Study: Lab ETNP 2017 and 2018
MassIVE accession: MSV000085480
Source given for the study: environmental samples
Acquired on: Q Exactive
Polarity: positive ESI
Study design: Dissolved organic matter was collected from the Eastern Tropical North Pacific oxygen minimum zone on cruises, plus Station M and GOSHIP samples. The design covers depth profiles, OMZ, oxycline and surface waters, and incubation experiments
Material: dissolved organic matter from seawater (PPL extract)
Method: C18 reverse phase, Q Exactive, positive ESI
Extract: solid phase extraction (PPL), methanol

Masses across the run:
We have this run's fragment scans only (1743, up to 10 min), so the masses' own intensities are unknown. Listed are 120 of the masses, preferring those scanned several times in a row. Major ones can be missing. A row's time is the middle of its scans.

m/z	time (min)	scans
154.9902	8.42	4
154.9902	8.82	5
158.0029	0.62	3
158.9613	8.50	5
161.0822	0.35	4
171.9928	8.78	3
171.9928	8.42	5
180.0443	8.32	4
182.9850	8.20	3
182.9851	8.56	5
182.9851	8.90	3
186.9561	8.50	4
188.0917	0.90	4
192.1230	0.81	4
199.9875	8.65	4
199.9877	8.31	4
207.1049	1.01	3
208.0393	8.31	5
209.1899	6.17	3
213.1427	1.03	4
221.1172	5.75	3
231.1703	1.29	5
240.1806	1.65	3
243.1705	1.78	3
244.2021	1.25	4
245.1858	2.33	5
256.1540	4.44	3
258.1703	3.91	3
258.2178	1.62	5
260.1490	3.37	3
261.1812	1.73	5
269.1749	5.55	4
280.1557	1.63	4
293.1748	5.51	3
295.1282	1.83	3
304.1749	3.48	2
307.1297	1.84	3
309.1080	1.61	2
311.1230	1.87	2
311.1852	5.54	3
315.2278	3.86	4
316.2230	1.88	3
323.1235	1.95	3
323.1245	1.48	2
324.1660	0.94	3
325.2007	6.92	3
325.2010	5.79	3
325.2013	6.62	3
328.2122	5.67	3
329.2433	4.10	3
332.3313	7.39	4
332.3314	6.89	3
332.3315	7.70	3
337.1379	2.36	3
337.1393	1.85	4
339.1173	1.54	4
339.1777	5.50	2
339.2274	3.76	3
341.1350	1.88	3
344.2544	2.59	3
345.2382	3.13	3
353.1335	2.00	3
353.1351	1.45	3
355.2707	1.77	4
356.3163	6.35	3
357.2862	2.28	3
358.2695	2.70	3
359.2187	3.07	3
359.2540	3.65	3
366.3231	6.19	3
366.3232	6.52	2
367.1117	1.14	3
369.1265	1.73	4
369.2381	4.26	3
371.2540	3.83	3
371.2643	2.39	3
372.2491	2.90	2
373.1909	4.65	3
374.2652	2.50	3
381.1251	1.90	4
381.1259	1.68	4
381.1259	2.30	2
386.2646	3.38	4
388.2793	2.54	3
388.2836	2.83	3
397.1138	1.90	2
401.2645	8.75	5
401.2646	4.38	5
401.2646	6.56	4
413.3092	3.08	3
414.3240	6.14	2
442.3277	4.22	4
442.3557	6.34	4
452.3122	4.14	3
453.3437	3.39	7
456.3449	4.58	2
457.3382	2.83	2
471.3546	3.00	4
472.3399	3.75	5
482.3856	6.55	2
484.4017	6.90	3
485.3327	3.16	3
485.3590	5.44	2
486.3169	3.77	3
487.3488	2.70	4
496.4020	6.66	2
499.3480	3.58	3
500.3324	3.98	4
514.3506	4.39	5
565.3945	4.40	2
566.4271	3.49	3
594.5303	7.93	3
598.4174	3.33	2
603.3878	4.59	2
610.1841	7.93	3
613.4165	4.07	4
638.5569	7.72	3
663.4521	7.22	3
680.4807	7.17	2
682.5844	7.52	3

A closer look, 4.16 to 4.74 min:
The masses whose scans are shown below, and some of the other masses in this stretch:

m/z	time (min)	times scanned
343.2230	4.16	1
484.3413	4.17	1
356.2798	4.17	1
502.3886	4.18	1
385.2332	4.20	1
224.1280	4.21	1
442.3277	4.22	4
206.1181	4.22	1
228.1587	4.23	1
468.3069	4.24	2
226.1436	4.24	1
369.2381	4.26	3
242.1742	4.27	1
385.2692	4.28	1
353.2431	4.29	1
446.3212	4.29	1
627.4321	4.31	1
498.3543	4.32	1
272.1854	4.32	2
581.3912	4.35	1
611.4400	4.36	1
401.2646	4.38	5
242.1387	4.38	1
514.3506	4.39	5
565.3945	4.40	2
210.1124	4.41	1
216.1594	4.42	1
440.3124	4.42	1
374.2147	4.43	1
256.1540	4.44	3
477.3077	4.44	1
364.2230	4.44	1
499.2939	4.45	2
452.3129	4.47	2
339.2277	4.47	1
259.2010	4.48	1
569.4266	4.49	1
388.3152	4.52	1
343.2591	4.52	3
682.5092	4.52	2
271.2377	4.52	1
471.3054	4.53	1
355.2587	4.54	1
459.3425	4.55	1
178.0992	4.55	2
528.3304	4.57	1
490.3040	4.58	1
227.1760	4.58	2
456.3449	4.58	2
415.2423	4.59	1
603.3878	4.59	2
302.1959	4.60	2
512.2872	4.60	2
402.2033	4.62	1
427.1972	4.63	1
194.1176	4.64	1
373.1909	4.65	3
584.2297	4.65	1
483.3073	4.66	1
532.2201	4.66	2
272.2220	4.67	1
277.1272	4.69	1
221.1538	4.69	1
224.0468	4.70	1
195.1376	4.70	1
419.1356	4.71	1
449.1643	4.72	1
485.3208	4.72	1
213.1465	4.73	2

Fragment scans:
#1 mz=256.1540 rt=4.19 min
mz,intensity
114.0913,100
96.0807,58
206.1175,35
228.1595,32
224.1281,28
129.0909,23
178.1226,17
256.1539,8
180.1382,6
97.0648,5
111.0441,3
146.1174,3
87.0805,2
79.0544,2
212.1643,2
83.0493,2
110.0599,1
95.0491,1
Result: The ion is C13H22NO4+.
Fragment ions: m/z 96.0807 C6H10N+; m/z 97.0648 C6H9O+; m/z 114.0913 C6H12NO+; m/z 129.0909 C7H13O2+; m/z 178.1226 C11H16NO+; m/z 180.1382 C11H18NO+; m/z 206.1175 C12H16NO2+; m/z 224.1281 C12H18NO3+; m/z 228.1595 C12H22NO3+; m/z 256.1539 C13H22NO4+ (precursor)

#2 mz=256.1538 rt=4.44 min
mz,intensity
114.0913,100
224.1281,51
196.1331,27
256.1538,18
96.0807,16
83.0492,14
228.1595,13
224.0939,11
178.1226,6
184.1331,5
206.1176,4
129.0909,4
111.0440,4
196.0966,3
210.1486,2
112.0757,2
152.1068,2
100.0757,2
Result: The ion is C13H22NO4+. Likely class: Fatty Acyls.
Fragment ions: m/z 83.0492 C5H7O+; m/z 96.0807 C6H10N+; m/z 114.0913 C6H12NO+; m/z 129.0909 C7H13O2+; m/z 178.1226 C11H16NO+; m/z 184.1331 C10H18NO2+; m/z 196.1331 C11H18NO2+; m/z 206.1176 C12H16NO2+; m/z 224.1281 C12H18NO3+; m/z 228.1595 C12H22NO3+; m/z 256.1538 C13H22NO4+ (precursor)

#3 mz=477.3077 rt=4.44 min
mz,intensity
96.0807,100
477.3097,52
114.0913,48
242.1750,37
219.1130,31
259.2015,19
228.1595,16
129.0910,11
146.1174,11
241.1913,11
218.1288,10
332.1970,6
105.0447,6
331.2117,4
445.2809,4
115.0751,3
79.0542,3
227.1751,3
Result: Ion formula probably C25H41N4O5+.
Fragment ions: m/z 96.0807 C6H10N+; m/z 105.0447 C6H5N2+; m/z 114.0913 C6H12NO+; m/z 129.0910 C7H13O2+; m/z 146.1174 C7H16NO2+; m/z 218.1288 C12H16N3O+; m/z 219.1130 C12H15N2O2+; m/z 228.1595 C12H22NO3+; m/z 241.1913 C13H25N2O2+; m/z 242.1750 C13H24NO3+; m/z 259.2015 C13H27N2O3+; m/z 331.2117 C18H27N4O2+; m/z 332.1970 C18H26N3O3+; m/z 477.3097 C25H41N4O5+ (precursor)

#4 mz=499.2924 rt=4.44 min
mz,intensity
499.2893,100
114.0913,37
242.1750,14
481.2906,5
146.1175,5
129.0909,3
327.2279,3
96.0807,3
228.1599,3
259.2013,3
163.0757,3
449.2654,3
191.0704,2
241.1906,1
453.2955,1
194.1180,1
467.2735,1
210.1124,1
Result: Low-mass fragments fit 146.1175 C7H16NO2+, 114.0913 C6H12NO+, 96.0807 C6H10N+. No confident formula. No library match.

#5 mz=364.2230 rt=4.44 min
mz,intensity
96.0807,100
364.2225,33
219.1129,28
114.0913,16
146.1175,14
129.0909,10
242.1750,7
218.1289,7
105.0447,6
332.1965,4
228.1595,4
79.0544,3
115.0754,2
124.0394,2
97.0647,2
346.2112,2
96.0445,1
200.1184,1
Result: Ion C19H30N3O4+, likely [M+H]+ of C19H29N3O4; structure open.
Fragment ions: m/z 96.0807 C6H10N+; m/z 105.0447 C6H5N2+; m/z 114.0913 C6H12NO+; m/z 129.0909 C7H13O2+; m/z 146.1175 C7H16NO2+; m/z 218.1289 C12H16N3O+; m/z 219.1129 C12H15N2O2+; m/z 242.1750 C13H24NO3+; m/z 332.1965 C18H26N3O3+; m/z 364.2225 C19H30N3O4+ (precursor)
Chance of each structure for C19H29N3O4 [M+H]+: COC(=O)CCCCCNC(=O)CCCCCNC(=O)c1ccccn1 (in silico) 0.17; none of these 0.83

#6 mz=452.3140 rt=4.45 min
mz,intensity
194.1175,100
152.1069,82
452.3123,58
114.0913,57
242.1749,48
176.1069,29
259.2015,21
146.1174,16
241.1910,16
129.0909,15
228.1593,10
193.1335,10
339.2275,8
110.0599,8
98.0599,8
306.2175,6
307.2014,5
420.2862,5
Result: Ion C24H42N3O5+, likely [M+H]+ of C24H41N3O5; structure open.
Fragment ions: m/z 98.0599 C5H8NO+; m/z 110.0599 C6H8NO+; m/z 114.0913 C6H12NO+; m/z 129.0909 C7H13O2+; m/z 146.1174 C7H16NO2+; m/z 152.1069 C9H14NO+; m/z 176.1069 C11H14NO+; m/z 193.1335 C11H17N2O+; m/z 194.1175 C11H16NO2+; m/z 228.1593 C12H22NO3+; m/z 241.1910 C13H25N2O2+; m/z 242.1749 C13H24NO3+; m/z 259.2015 C13H27N2O3+; m/z 306.2175 C17H28N3O2+; m/z 307.2014 C17H27N2O3+; m/z 339.2275 C18H31N2O4+; m/z 420.2862 C23H38N3O4+; m/z 452.3123 C24H42N3O5+ (precursor)

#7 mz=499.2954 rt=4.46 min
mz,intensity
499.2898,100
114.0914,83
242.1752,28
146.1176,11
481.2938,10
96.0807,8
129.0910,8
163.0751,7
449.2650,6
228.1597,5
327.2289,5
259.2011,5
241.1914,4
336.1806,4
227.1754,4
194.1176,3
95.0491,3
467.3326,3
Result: Low-mass fragments fit 146.1176 C7H16NO2+, 129.0910 C7H13O2+, 114.0914 C6H12NO+, 96.0807 C6H10N+. No confident formula. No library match.

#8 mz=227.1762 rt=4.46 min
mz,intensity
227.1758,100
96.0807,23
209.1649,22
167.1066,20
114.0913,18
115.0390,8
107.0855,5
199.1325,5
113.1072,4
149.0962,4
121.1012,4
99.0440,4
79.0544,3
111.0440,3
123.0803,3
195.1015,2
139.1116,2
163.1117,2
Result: The ion is C12H23N2O2+. A better scan would help confirm this.
Fragment ions: m/z 79.0544 C6H7+; m/z 96.0807 C6H10N+; m/z 99.0440 C5H7O2+; m/z 107.0855 C8H11+; m/z 111.0440 C6H7O2+; m/z 113.1072 C6H13N2+; m/z 114.0913 C6H12NO+; m/z 121.1012 C9H13+; m/z 123.0803 C8H11O+; m/z 139.1116 C9H15O+; m/z 149.0962 C10H13O+; m/z 163.1117 C11H15O+; m/z 167.1066 C10H15O2+; m/z 209.1649 C12H21N2O+; m/z 227.1758 C12H23N2O2+ (precursor)

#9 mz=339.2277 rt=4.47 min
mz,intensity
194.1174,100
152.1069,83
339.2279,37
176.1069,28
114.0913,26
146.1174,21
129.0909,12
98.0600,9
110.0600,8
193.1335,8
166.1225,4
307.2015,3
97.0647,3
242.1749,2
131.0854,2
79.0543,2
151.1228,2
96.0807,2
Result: The ion is C18H31N2O4+. Likely class: Fatty Acyls.
Fragment ions: m/z 98.0600 C5H8NO+; m/z 110.0600 C6H8NO+; m/z 114.0913 C6H12NO+; m/z 129.0909 C7H13O2+; m/z 146.1174 C7H16NO2+; m/z 152.1069 C9H14NO+; m/z 166.1225 C10H16NO+; m/z 176.1069 C11H14NO+; m/z 193.1335 C11H17N2O+; m/z 194.1174 C11H16NO2+; m/z 339.2279 C18H31N2O4+ (precursor)

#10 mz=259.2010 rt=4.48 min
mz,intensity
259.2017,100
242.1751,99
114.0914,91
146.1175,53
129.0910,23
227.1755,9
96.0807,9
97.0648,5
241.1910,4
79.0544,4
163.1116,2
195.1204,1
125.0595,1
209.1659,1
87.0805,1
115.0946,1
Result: The ion is C13H27N2O3+. Likely class: Fatty Acyls.
Fragment ions: m/z 96.0807 C6H10N+; m/z 97.0648 C6H9O+; m/z 114.0914 C6H12NO+; m/z 129.0910 C7H13O2+; m/z 146.1175 C7H16NO2+; m/z 227.1755 C12H23N2O2+; m/z 241.1910 C13H25N2O2+; m/z 242.1751 C13H24NO3+; m/z 259.2017 C13H27N2O3+ (precursor)

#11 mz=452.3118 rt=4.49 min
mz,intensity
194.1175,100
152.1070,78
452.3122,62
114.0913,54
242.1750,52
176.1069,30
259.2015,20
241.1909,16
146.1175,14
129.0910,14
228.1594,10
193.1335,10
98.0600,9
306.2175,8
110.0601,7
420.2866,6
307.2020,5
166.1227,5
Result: Ion C24H42N3O5+, likely [M+H]+ of C24H41N3O5; structure open.
Fragment ions: m/z 98.0600 C5H8NO+; m/z 110.0601 C6H8NO+; m/z 114.0913 C6H12NO+; m/z 129.0910 C7H13O2+; m/z 146.1175 C7H16NO2+; m/z 152.1070 C9H14NO+; m/z 166.1227 C10H16NO+; m/z 176.1069 C11H14NO+; m/z 193.1335 C11H17N2O+; m/z 194.1175 C11H16NO2+; m/z 228.1594 C12H22NO3+; m/z 241.1909 C13H25N2O2+; m/z 242.1750 C13H24NO3+; m/z 259.2015 C13H27N2O3+; m/z 306.2175 C17H28N3O2+; m/z 307.2020 C17H27N2O3+; m/z 420.2866 C23H38N3O4+; m/z 452.3122 C24H42N3O5+ (precursor)

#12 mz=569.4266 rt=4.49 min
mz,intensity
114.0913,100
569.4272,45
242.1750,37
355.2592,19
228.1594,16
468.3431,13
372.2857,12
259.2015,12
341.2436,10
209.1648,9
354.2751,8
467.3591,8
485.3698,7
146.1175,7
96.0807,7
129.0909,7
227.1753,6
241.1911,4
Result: Ion C30H57N4O6+, likely [M+H]+ of C30H56N4O6; structure open. Likely class: Fatty Acyls.
Fragment ions: m/z 96.0807 C6H10N+; m/z 114.0913 C6H12NO+; m/z 129.0909 C7H13O2+; m/z 146.1175 C7H16NO2+; m/z 209.1648 C12H21N2O+; m/z 227.1753 C12H23N2O2+; m/z 228.1594 C12H22NO3+; m/z 241.1911 C13H25N2O2+; m/z 242.1750 C13H24NO3+; m/z 259.2015 C13H27N2O3+; m/z 341.2436 C18H33N2O4+; m/z 354.2751 C19H36N3O3+; m/z 355.2592 C19H35N2O4+; m/z 372.2857 C19H38N3O4+; m/z 467.3591 C25H47N4O4+; m/z 468.3431 C25H46N3O5+; m/z 485.3698 C25H49N4O5+; m/z 569.4272 C30H57N4O6+ (precursor)
Chance of each structure for C30H56N4O6 [M+H]+: CCCCC(=O)NCCCCCC(=O)NCCCCCC(=O)NCCCCCC(=O)NCCCCCC(=O)OC (in silico) 0.14; none of these 0.86

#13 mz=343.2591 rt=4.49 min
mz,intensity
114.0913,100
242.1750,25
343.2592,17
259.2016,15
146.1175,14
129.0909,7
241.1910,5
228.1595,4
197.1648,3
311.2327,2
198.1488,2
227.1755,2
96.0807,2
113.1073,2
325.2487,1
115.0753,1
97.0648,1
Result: The ion is C18H35N2O4+. Likely class: Fatty Acyls.
Fragment ions: m/z 114.0913 C6H12NO+; m/z 129.0909 C7H13O2+; m/z 146.1175 C7H16NO2+; m/z 241.1910 C13H25N2O2+; m/z 242.1750 C13H24NO3+; m/z 259.2016 C13H27N2O3+; m/z 343.2592 C18H35N2O4+ (precursor)

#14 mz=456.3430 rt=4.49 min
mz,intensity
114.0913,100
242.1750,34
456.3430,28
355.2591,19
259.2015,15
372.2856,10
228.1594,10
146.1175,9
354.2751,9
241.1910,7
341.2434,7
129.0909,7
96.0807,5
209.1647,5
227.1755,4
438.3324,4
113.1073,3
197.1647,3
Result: Ion C24H46N3O5+, likely [M+H]+ of C24H45N3O5; structure open. Likely class: Fatty Acyls.
Fragment ions: m/z 96.0807 C6H10N+; m/z 114.0913 C6H12NO+; m/z 129.0909 C7H13O2+; m/z 146.1175 C7H16NO2+; m/z 209.1647 C12H21N2O+; m/z 227.1755 C12H23N2O2+; m/z 228.1594 C12H22NO3+; m/z 241.1910 C13H25N2O2+; m/z 242.1750 C13H24NO3+; m/z 259.2015 C13H27N2O3+; m/z 341.2434 C18H33N2O4+; m/z 354.2751 C19H36N3O3+; m/z 355.2591 C19H35N2O4+; m/z 372.2856 C19H38N3O4+; m/z 456.3430 C24H46N3O5+ (precursor)

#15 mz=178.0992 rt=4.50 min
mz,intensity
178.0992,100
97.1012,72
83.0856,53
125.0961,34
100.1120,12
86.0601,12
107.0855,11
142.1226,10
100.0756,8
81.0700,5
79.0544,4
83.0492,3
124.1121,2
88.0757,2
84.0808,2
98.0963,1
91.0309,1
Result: [M+H]+ of C8H16ClNO; best candidate, uncertain: 8-chlorooctanamide, NC(=O)CCCCCCCCl. Likely class: Fatty Acyls.
Fragment ions: m/z 79.0544 C6H7+; m/z 81.0700 C6H9+; m/z 83.0856 C6H11+; m/z 86.0601 C4H8NO+; m/z 97.1012 C7H13+; m/z 100.0756 C5H10NO+; m/z 100.1120 C6H14N+; m/z 142.1226 C8H16NO+; m/z 178.0992 C8H17ClNO+ (precursor)
Chance of each structure for C8H16ClNO [M+H]+: 8-chlorooctanamide, NC(=O)CCCCCCCCl 0.64; none of these 0.36

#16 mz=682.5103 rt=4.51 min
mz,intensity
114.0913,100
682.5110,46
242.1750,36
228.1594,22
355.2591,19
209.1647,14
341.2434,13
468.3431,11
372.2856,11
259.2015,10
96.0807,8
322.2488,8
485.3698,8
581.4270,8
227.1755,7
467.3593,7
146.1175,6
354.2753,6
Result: Ion C36H68N5O7+, likely [M+H]+ of C36H67N5O7; structure open. Likely class: Fatty Acyls.
Fragment ions: m/z 96.0807 C6H10N+; m/z 114.0913 C6H12NO+; m/z 146.1175 C7H16NO2+; m/z 209.1647 C12H21N2O+; m/z 227.1755 C12H23N2O2+; m/z 228.1594 C12H22NO3+; m/z 242.1750 C13H24NO3+; m/z 259.2015 C13H27N2O3+; m/z 322.2488 C18H32N3O2+; m/z 341.2434 C18H33N2O4+; m/z 354.2753 C19H36N3O3+; m/z 355.2591 C19H35N2O4+; m/z 372.2856 C19H38N3O4+; m/z 467.3593 C25H47N4O4+; m/z 468.3431 C25H46N3O5+; m/z 485.3698 C25H49N4O5+; m/z 581.4270 C31H57N4O6+; m/z 682.5110 C36H68N5O7+ (precursor)

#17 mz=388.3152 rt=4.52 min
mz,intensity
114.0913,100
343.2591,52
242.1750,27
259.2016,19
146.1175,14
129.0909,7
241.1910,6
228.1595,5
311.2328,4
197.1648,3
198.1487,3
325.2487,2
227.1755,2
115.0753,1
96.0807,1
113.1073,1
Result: Low-mass fragments fit 146.1175 C7H16NO2+, 129.0909 C7H13O2+, 114.0913 C6H12NO+. No confident formula. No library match.

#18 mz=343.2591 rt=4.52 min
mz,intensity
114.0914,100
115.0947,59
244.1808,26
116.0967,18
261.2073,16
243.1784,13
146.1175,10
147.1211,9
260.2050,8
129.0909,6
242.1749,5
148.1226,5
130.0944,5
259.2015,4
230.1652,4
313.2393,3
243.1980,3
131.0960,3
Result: Ion C18H35N2O4+, likely [M+H]+ of C18H34N2O4; structure open.
Fragment ions: m/z 114.0914 C6H12NO+; m/z 129.0909 C7H13O2+; m/z 146.1175 C7H16NO2+; m/z 242.1749 C13H24NO3+; m/z 261.2073 C14H29O4+
Chance of each structure for C18H34N2O4 [M+H]+: CC(=O)NCCCCNC(=O)CCCCCCCCCCC(=O)O (in silico) 0.11; none of these 0.89

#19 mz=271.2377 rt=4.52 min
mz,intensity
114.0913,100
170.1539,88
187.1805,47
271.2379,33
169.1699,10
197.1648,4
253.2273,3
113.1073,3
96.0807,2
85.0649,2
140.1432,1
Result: Ion C15H31N2O2+, likely [M+H]+ of C15H30N2O2; structure open. Likely class: Fatty Acyls.
Fragment ions: m/z 114.0913 C6H12NO+; m/z 169.1699 C10H21N2+; m/z 170.1539 C10H20NO+; m/z 187.1805 C10H23N2O+; m/z 197.1648 C11H21N2O+; m/z 271.2379 C15H31N2O2+ (precursor)
Chance of each structure for C15H30N2O2 [M+H]+: CC(C)CNC(=O)CCCCCNC(=O)CC(C)C (in silico) 0.08; CCCCNC(=O)CCCCCNC(=O)CCCC (in silico) 0.04; none of these 0.88

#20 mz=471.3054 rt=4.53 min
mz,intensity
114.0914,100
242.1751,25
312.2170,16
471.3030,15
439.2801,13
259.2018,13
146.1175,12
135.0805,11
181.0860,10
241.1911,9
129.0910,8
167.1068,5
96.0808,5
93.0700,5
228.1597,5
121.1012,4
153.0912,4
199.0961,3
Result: Precursor loses CH4O to 439.2801. Formula candidates: C24H43N2O7+, score 0.51. Top candidate: [M+H]+ of C24H42N2O7. If C24H43N2O7+: fragments: 439.2801 C23H39N2O6+, 312.2170 C17H30NO4+, 259.2018 C13H27N2O3+, 242.1751 C13H24NO3+, 241.1911 C13H25N2O2+, 228.1597 C12H22NO3+, 181.0860 C10H13O3+, 167.1068 C10H15O2+, 153.0912 C9H13O2+, 146.1175 C7H16NO2+, 135.0805 C9H11O+, 129.0910 C7H13O2+, 121.1012 C9H13+, 114.0914 C6H12NO+, 96.0808 C6H10N+, 93.0700 C7H9+. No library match.

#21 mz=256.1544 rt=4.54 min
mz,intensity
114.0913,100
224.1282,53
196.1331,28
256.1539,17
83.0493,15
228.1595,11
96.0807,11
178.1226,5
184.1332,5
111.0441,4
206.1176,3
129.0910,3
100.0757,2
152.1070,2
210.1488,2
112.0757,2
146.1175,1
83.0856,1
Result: The ion is C13H22NO4+.
Fragment ions: m/z 83.0493 C5H7O+; m/z 96.0807 C6H10N+; m/z 114.0913 C6H12NO+; m/z 178.1226 C11H16NO+; m/z 184.1332 C10H18NO2+; m/z 196.1331 C11H18NO2+; m/z 224.1282 C12H18NO3+; m/z 228.1595 C12H22NO3+; m/z 256.1539 C13H22NO4+ (precursor)

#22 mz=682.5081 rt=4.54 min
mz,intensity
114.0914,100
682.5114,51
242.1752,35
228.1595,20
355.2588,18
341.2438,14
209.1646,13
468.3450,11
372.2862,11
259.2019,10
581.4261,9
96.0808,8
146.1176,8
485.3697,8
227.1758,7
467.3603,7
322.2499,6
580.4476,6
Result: Ion C36H68N5O7+, likely [M+H]+ of C36H67N5O7; structure open. Likely class: Fatty Acyls.
Fragment ions: m/z 96.0808 C6H10N+; m/z 114.0914 C6H12NO+; m/z 146.1176 C7H16NO2+; m/z 209.1646 C12H21N2O+; m/z 227.1758 C12H23N2O2+; m/z 228.1595 C12H22NO3+; m/z 242.1752 C13H24NO3+; m/z 259.2019 C13H27N2O3+; m/z 322.2499 C18H32N3O2+; m/z 341.2438 C18H33N2O4+; m/z 355.2588 C19H35N2O4+; m/z 372.2862 C19H38N3O4+; m/z 467.3603 C25H47N4O4+; m/z 485.3697 C25H49N4O5+; m/z 581.4261 C31H57N4O6+; m/z 682.5114 C36H68N5O7+ (precursor)

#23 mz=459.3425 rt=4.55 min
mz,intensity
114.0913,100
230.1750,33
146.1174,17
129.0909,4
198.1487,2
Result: The ion is C24H47N2O6+.
Fragment ions: m/z 114.0913 C6H12NO+; m/z 146.1174 C7H16NO2+; m/z 230.1750 C12H24NO3+
Chance of each structure for C12H23NO3 [2M+H]+: 6-(hexanoylamino)hexanoic acid, CCCCCC(=O)NCCCCCC(=O)O 0.29; methyl 6-(pentanoylamino)hexanoate, CCCCC(=O)NCCCCCC(=O)OC 0.08; 6-(4-methylpentanoylamino)hexanoic acid, CC(C)CCC(=O)NCCCCCC(=O)O 0.06; 6-(3-methylpentanoylamino)hexanoic acid, CCC(C)CC(=O)NCCCCCC(=O)O 0.05; none of these 0.52

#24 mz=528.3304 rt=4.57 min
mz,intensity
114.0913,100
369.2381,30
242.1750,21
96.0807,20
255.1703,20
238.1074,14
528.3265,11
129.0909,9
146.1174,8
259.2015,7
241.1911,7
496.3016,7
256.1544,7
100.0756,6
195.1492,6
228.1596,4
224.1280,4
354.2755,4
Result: Ion formula probably C26H46N3O8+.
Fragment ions: m/z 96.0807 C6H10N+; m/z 100.0756 C5H10NO+; m/z 114.0913 C6H12NO+; m/z 129.0909 C7H13O2+; m/z 146.1174 C7H16NO2+; m/z 195.1492 C11H19N2O+; m/z 228.1596 C12H22NO3+; m/z 238.1074 C12H16NO4+; m/z 241.1911 C13H25N2O2+; m/z 242.1750 C13H24NO3+; m/z 255.1703 C13H23N2O3+; m/z 256.1544 C13H22NO4+; m/z 259.2015 C13H27N2O3+; m/z 369.2381 C19H33N2O5+; m/z 496.3016 C25H42N3O7+; m/z 528.3265 C26H46N3O8+ (precursor)

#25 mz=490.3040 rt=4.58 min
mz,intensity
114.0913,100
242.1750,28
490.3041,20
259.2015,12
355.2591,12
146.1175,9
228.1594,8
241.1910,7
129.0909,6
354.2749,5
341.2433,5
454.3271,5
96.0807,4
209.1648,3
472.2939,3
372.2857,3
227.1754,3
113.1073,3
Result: Low-mass fragments fit 146.1175 C7H16NO2+, 129.0909 C7H13O2+, 114.0913 C6H12NO+. No confident formula. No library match.

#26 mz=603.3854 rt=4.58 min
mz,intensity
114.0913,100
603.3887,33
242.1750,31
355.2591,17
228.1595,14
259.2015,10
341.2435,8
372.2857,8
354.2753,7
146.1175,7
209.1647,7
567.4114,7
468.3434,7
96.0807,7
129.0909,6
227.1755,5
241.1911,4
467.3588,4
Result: Ion C30H55N2O10+, likely [2M+H]+ of C15H27NO5; structure open. This ion alone may not settle the call.
Fragment ions: m/z 96.0807 C6H10N+; m/z 114.0913 C6H12NO+; m/z 129.0909 C7H13O2+; m/z 146.1175 C7H16NO2+; m/z 209.1647 C12H21N2O+; m/z 227.1755 C12H23N2O2+; m/z 228.1595 C12H22NO3+; m/z 241.1911 C13H25N2O2+; m/z 242.1750 C13H24NO3+; m/z 259.2015 C13H27N2O3+; m/z 341.2435 C18H33N2O4+; m/z 355.2591 C19H35N2O4+; m/z 467.3588 C24H51O8+; m/z 603.3887 C30H55N2O10+ (precursor)

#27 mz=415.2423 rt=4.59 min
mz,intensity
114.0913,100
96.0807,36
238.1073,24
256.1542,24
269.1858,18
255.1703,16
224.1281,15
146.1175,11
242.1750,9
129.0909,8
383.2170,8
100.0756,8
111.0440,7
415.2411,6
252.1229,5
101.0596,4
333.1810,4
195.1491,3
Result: Ion C20H35N2O7+, likely [M+H]+ of C20H34N2O7; structure open. Likely class: Carboxylic acids and derivatives.
Fragment ions: m/z 96.0807 C6H10N+; m/z 100.0756 C5H10NO+; m/z 111.0440 C6H7O2+; m/z 114.0913 C6H12NO+; m/z 129.0909 C7H13O2+; m/z 146.1175 C7H16NO2+; m/z 224.1281 C12H18NO3+; m/z 238.1073 C12H16NO4+; m/z 242.1750 C13H24NO3+; m/z 252.1229 C13H18NO4+; m/z 255.1703 C13H23N2O3+; m/z 256.1542 C13H22NO4+; m/z 269.1858 C14H25N2O3+; m/z 383.2170 C19H31N2O6+; m/z 415.2411 C20H35N2O7+ (precursor)

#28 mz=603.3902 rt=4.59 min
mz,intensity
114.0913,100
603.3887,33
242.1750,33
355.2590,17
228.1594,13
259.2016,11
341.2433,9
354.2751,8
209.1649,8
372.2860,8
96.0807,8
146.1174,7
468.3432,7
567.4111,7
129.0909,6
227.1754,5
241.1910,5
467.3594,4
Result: Low-mass fragments fit 129.0909 C7H13O2+, 114.0913 C6H12NO+, 96.0807 C6H10N+. Formula candidates: C36H51N4O4+, score 0.16. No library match.

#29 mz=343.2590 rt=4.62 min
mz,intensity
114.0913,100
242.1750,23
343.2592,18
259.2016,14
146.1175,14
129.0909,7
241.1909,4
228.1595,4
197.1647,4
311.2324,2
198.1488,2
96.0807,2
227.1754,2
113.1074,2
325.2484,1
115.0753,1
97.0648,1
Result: Ion C18H35N2O4+, likely [M+H]+ of C18H34N2O4; structure open. Likely class: Fatty Acyls.
Fragment ions: m/z 114.0913 C6H12NO+; m/z 129.0909 C7H13O2+; m/z 146.1175 C7H16NO2+; m/z 228.1595 C12H22NO3+; m/z 241.1909 C13H25N2O2+; m/z 242.1750 C13H24NO3+; m/z 259.2016 C13H27N2O3+; m/z 343.2592 C18H35N2O4+ (precursor)

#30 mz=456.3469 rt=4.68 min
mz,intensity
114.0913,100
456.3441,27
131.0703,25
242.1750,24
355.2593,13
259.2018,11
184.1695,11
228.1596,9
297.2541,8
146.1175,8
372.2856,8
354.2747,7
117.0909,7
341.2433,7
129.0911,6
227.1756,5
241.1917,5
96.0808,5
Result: Formula candidates: C29H46NO3+, score 0.84. Top candidate: [M+H]+ of C29H45NO3. If C29H46NO3+: fragment formulas: 242.1750 C13H24NO3+, 228.1596 C12H22NO3+, 184.1695 C11H22NO+, 146.1175 C7H16NO2+, 131.0703 C6H11O3+, 129.0911 C7H13O2+, 117.0909 C6H13O2+, 114.0913 C6H12NO+, 96.0808 C6H10N+. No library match.

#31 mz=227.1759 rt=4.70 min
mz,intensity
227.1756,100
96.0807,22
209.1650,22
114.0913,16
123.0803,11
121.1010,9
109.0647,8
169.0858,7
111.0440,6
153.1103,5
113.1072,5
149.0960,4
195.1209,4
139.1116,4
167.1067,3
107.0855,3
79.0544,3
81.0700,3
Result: Ion formula probably C12H23N2O2+.
Fragment ions: m/z 79.0544 C6H7+; m/z 81.0700 C6H9+; m/z 96.0807 C6H10N+; m/z 107.0855 C8H11+; m/z 109.0647 C7H9O+; m/z 111.0440 C6H7O2+; m/z 113.1072 C6H13N2+; m/z 114.0913 C6H12NO+; m/z 121.1010 C9H13+; m/z 123.0803 C8H11O+; m/z 139.1116 C9H15O+; m/z 149.0960 C10H13O+; m/z 167.1067 C10H15O2+; m/z 209.1650 C12H21N2O+; m/z 227.1756 C12H23N2O2+ (precursor)

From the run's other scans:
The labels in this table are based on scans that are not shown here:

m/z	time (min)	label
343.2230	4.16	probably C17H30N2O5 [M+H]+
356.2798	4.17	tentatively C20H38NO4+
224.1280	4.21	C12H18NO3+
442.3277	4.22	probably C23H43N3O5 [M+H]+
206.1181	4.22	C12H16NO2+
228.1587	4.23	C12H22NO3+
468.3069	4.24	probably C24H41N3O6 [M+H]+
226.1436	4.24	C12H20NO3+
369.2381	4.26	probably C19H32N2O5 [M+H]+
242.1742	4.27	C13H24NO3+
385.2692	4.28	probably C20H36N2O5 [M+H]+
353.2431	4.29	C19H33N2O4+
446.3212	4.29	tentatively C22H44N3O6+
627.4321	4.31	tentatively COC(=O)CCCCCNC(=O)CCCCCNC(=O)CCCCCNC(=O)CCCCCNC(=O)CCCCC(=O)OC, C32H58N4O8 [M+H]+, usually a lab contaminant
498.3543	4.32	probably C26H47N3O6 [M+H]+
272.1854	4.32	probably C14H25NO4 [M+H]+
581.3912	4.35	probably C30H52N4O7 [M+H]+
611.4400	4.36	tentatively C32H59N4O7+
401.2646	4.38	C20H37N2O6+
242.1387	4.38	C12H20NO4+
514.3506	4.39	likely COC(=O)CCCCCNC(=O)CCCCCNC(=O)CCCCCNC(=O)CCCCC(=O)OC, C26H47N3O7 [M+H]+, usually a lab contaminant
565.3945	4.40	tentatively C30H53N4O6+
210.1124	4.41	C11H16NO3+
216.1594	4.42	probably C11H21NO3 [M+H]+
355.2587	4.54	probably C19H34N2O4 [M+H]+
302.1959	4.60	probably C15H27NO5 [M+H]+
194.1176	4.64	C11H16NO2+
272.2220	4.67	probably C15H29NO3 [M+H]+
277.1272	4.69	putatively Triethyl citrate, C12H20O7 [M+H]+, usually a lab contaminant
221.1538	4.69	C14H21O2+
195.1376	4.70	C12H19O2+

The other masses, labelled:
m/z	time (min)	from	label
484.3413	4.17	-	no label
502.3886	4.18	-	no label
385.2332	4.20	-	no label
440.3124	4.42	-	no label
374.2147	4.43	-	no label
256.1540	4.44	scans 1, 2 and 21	C13H22NO4+
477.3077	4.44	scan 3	tentatively C25H41N4O5+
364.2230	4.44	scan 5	probably C19H29N3O4 [M+H]+
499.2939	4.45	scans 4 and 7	no label
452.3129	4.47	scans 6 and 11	probably C24H41N3O5 [M+H]+
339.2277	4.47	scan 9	C18H31N2O4+
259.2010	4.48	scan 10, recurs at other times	C13H27N2O3+ (perhaps background, or a peak's tail)
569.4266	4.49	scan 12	probably C30H56N4O6 [M+H]+
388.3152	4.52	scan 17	no label
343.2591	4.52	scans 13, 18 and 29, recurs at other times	probably C18H34N2O4 [M+H]+ (perhaps background, or a peak's tail)
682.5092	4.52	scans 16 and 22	probably C36H67N5O7 [M+H]+
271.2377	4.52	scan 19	probably C15H30N2O2 [M+H]+
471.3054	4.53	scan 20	no label
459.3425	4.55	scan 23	C24H47N2O6+
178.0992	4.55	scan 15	tentatively 8-chlorooctanamide, C8H16ClNO [M+H]+
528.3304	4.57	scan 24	tentatively C26H46N3O8+
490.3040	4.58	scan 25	no label
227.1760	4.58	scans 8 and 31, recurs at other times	probably C12H23N2O2+ (perhaps background, or a peak's tail)
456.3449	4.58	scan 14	probably C24H45N3O5 [M+H]+
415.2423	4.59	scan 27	probably C20H34N2O7 [M+H]+
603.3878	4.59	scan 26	probably C15H27NO5 [2M+H]+
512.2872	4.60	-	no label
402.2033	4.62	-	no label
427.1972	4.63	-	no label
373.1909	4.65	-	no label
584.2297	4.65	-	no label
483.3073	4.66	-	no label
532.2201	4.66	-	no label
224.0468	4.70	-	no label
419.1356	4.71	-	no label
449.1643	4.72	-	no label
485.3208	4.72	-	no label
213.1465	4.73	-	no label